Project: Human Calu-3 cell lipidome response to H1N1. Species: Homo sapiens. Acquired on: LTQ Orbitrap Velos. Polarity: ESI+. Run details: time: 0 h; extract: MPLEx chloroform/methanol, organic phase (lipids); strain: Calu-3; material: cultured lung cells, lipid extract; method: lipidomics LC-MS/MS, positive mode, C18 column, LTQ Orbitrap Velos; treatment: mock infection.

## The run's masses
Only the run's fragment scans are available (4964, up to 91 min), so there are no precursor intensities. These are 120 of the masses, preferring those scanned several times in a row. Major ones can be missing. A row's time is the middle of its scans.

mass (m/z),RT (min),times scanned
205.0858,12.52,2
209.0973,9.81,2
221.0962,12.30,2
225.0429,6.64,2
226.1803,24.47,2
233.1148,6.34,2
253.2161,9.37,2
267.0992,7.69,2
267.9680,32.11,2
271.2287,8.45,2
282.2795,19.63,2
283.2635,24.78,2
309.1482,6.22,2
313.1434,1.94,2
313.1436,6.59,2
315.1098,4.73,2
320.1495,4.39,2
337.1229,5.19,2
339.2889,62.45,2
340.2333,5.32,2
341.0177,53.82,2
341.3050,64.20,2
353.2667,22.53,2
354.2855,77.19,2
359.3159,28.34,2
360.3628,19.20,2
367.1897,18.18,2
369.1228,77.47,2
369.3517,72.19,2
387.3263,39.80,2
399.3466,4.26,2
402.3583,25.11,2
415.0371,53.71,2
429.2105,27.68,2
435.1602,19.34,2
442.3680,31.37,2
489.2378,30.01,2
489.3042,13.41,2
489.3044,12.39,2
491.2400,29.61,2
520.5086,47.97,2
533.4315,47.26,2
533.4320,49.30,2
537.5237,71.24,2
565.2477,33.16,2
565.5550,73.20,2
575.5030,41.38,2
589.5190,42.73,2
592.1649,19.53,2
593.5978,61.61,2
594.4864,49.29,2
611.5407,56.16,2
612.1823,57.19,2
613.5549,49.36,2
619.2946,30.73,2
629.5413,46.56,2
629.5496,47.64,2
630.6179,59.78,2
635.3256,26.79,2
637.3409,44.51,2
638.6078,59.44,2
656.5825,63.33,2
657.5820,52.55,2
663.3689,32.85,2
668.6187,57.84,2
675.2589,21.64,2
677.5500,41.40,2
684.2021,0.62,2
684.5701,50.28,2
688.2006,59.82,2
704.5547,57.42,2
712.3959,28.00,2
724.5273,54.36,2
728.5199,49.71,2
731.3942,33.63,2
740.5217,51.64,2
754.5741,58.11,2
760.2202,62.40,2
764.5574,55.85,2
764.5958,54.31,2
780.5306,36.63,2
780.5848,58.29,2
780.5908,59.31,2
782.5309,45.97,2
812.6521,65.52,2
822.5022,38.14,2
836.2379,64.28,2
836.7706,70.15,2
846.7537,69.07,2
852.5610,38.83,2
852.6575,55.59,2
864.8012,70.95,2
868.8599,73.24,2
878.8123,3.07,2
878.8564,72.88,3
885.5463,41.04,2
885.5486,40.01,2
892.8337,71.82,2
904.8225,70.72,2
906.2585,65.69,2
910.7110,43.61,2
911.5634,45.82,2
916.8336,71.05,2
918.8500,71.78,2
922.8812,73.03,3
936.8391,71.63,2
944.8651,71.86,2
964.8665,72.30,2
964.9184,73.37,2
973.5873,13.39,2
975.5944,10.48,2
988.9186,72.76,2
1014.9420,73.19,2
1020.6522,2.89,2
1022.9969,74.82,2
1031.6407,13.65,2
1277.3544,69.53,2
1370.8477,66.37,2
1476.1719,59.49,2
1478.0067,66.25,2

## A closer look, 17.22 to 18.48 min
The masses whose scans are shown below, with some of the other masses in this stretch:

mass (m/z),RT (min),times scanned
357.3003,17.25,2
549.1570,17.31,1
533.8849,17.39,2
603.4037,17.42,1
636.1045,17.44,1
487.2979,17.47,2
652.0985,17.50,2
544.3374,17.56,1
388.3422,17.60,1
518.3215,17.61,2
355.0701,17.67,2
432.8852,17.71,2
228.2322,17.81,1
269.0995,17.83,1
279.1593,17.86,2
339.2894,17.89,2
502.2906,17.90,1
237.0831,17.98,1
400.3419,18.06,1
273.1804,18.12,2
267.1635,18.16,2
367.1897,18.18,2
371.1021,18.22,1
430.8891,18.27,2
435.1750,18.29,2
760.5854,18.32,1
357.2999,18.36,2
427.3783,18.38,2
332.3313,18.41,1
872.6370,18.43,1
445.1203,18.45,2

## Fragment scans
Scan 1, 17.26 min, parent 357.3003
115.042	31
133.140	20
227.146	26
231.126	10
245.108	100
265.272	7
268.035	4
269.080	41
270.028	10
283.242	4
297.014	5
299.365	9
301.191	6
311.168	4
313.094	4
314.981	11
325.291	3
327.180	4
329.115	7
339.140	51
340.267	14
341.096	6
Tentative composition C21H41O4+. This scan alone may not settle the call. Much of the strong signal is not assigned to this ion.

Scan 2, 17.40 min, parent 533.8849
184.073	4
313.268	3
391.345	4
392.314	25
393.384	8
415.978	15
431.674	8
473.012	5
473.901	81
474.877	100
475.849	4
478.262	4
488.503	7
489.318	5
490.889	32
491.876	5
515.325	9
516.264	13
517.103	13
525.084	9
Likely inorganic or metal-containing ion. This scan alone may not settle the call.

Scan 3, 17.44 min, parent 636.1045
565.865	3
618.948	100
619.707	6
Likely inorganic or metal-containing ion.

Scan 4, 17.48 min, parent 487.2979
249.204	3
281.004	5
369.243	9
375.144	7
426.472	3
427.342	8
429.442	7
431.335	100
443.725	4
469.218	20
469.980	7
Tentative composition C29H44O4P+. This scan alone may not settle the call. Much of the strong signal is not assigned to this ion.

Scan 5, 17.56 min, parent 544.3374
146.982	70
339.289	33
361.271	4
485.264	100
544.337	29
Likely formula C26H52NO7P ([M+Na]+, ion C26H52NNaO7P+). Likely class: Glycerophospholipids.
Fragment ions:
146.982 C2H5NaO4P+
339.289 C21H39O3+
485.264 C23H43NaO7P+ (C3H9N lost)
544.337 C26H52NNaO7P+ precursor

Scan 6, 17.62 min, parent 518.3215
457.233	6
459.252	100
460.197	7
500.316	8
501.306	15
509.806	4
Tentative composition C24H50NNaO7P+.

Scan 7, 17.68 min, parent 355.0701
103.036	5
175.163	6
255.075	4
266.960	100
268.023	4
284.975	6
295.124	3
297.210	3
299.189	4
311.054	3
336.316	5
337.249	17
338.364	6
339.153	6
Likely siloxane background ion. This scan alone may not settle the call.

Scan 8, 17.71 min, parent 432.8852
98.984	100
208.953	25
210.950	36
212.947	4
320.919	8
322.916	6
Likely inorganic or metal-containing ion.

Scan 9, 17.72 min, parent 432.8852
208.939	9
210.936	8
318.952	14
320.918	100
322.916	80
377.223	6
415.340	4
Likely inorganic or metal-containing ion. This scan alone may not settle the call.

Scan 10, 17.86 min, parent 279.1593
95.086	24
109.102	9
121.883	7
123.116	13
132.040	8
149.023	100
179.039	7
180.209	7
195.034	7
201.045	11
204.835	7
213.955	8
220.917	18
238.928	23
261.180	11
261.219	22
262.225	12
Likely formula C16H22O4 ([M+H]+, ion C16H23O4+). Likely class: Benzene and substituted derivatives. This scan alone may not settle the call.
Candidates for C16H22O4 [M+H]+, with the chance of each:
Dibutyl phthalate, CCCCOC(=O)c1ccccc1C(=O)OCCCC, p=0.08
Diisobutyl phthalate, CC(C)COC(=O)c1ccccc1C(=O)OCC(C)C, p=0.03
Octyl hydrogen phthalate, CCCCCCCCOC(=O)c1ccccc1C(=O)O, p=0.03
none of these, p=0.86
Fragment ions:
95.086 C7H11+
109.102 C8H13+
123.116 C9H15+
149.023 C8H5O3+

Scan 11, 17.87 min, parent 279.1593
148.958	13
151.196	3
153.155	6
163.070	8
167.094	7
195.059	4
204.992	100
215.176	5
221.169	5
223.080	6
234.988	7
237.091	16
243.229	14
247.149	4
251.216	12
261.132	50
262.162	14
Ion formula C16H23O4+; adduct and structure open. This scan alone may not settle the call. Much of the strong signal is not assigned to this ion.

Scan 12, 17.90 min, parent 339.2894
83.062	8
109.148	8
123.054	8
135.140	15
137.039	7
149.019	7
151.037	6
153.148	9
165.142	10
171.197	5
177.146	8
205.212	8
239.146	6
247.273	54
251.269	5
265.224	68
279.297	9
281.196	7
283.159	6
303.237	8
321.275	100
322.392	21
Ion formula C21H39O3+; adduct and structure open. This scan alone may not settle the call.

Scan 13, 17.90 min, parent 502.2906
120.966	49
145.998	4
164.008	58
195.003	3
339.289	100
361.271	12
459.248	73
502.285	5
[M+Na]+ of C23H46NO7P. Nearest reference: LPE 18:1; the fit is partial. Compound class: lysophosphatidylethanolamine.
Fragment ions:
145.998 C2H6NNaO3P+
164.008 C2H8NNaO4P+
195.003 C3H9NaO6P+
339.289 C21H39O3+
361.271 C21H38NaO3+
459.248 C21H41NaO7P+ (C2H5N lost)
502.285 C23H46NNaO7P+ precursor

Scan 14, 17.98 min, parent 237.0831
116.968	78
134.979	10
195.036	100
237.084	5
Likely inorganic or metal-containing ion.

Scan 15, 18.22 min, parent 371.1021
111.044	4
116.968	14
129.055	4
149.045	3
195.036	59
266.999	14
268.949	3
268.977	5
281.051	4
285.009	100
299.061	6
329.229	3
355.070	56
Likely siloxane background ion.

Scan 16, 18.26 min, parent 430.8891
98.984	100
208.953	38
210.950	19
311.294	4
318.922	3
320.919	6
Likely inorganic or metal-containing ion.

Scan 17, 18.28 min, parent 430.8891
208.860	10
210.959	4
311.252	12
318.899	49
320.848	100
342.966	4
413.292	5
Likely inorganic or metal-containing ion. This scan alone may not settle the call.

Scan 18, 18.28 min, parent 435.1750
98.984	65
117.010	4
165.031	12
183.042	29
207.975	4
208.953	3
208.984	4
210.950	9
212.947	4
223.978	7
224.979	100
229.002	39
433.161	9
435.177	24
Formula: undetermined. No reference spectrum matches.

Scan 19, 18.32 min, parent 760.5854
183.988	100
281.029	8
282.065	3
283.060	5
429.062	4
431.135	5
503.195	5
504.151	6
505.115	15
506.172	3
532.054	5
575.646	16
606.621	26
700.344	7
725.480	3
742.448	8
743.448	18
Ion formula C42H83NO8P+; adduct and structure open.

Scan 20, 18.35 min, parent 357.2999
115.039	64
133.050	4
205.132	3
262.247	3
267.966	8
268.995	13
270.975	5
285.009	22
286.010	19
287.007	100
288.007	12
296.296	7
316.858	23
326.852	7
Tentative composition C21H41O4+. This scan alone may not settle the call.

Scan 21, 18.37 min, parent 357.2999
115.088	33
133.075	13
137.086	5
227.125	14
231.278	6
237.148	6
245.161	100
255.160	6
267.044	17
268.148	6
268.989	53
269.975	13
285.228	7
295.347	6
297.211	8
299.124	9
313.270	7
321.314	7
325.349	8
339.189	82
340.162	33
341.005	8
Tentative composition C21H41O4+. This scan alone may not settle the call. Much of the strong signal is not assigned to this ion.

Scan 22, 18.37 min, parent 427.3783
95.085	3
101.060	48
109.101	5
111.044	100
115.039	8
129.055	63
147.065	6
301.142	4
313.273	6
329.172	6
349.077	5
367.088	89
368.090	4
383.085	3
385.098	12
Likely formula C26H50O4 ([M+H]+, ion C26H51O4+). Likely class: Fatty Acyls.
Candidates for C26H50O4 [M+H]+, with the chance of each:
bis(8-methylnonyl) hexanedioate, CC(C)CCCCCCCOC(=O)CCCCC(=O)OCCCCCCCC(C)C, p=0.21
didecyl hexanedioate, CCCCCCCCCCOC(=O)CCCCC(=O)OCCCCCCCCCC, p=0.08
bis(5-methyl-2-propan-2-ylhexyl) hexanedioate, CC(C)CCC(COC(=O)CCCCC(=O)OCC(CCC(C)C)C(C)C)C(C)C, p=0.03
none of these, p=0.68
Fragment ions:
101.060 C5H9O2+
109.101 C8H13+
111.044 C6H7O2+
115.039 C5H7O3+
129.055 C6H9O3+
147.065 C6H11O4+
313.273 C19H37O3+

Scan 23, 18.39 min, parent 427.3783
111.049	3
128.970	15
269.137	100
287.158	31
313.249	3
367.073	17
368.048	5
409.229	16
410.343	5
Ion formula C26H51O4+; adduct and structure open. This scan alone may not settle the call. Much of the strong signal is not assigned to this ion.

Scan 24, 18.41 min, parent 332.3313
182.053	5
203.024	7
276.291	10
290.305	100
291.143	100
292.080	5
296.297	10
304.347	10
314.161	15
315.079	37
Tentative composition C23H42N+.

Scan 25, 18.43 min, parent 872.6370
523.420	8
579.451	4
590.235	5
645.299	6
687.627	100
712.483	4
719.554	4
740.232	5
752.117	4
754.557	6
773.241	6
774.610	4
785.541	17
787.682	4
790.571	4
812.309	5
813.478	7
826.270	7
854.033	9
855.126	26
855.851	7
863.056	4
[M+H]+ of PS 42:2, C48H90NO10P (rule-based lipid annotation).
Fragment ions:
687.627 C45H83O4+

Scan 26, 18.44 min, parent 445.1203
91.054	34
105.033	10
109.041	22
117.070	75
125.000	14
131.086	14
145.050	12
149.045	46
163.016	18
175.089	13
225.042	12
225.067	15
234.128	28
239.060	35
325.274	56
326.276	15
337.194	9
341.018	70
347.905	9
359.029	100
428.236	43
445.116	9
Fragments with one fitting formula: 131.086 C10H11+, 117.070 C9H9+, 91.054 C7H7+. Often a marker: 91.054 (benzyl or tropylium); isomers are possible. Formula: undetermined. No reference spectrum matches.

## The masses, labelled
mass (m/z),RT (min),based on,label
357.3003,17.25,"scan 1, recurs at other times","tentatively C21H41O4+ (the spectrum may be mixed) (perhaps background, or a peak's tail)"
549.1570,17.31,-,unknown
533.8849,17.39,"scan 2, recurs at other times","probably an inorganic or metal-containing ion (perhaps background, or a peak's tail)"
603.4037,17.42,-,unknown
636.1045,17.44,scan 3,probably an inorganic or metal-containing ion
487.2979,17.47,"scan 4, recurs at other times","tentatively C29H44O4P+ (the spectrum may be mixed) (perhaps background, or a peak's tail)"
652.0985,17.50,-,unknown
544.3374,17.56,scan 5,probably C26H52NO7P [M+Na]+
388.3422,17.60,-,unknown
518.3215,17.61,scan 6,tentatively C24H50NNaO7P+
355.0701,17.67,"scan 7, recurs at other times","probably a siloxane background ion (perhaps background, or a peak's tail)"
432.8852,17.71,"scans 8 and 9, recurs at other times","probably an inorganic or metal-containing ion (perhaps background, or a peak's tail)"
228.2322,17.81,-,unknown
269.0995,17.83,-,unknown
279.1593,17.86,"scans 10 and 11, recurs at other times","probably C16H22O4 [M+H]+ (perhaps background, or a peak's tail)"
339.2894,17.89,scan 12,probably C21H39O3+
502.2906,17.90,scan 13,"tentatively LPE 18:1 or an isomer, C23H46NO7P [M+Na]+"
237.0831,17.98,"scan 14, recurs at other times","probably an inorganic or metal-containing ion (perhaps background, or a peak's tail)"
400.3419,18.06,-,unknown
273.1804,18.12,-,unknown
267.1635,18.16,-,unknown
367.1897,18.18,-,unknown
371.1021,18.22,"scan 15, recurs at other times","probably a siloxane background ion (perhaps background, or a peak's tail)"
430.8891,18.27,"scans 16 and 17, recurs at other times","probably an inorganic or metal-containing ion (perhaps background, or a peak's tail)"
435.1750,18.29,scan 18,unknown
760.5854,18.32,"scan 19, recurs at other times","probably C42H83NO8P+ (perhaps background, or a peak's tail)"
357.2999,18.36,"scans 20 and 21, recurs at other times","tentatively C21H41O4+ (perhaps background, or a peak's tail)"
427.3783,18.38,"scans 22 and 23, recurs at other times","probably C26H50O4 [M+H]+ (perhaps background, or a peak's tail)"
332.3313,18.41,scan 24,tentatively C23H42N+
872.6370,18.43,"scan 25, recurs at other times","PS 42:2, C48H90NO10P [M+H]+ (perhaps background, or a peak's tail)"
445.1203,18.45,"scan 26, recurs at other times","unknown (perhaps background, or a peak's tail)"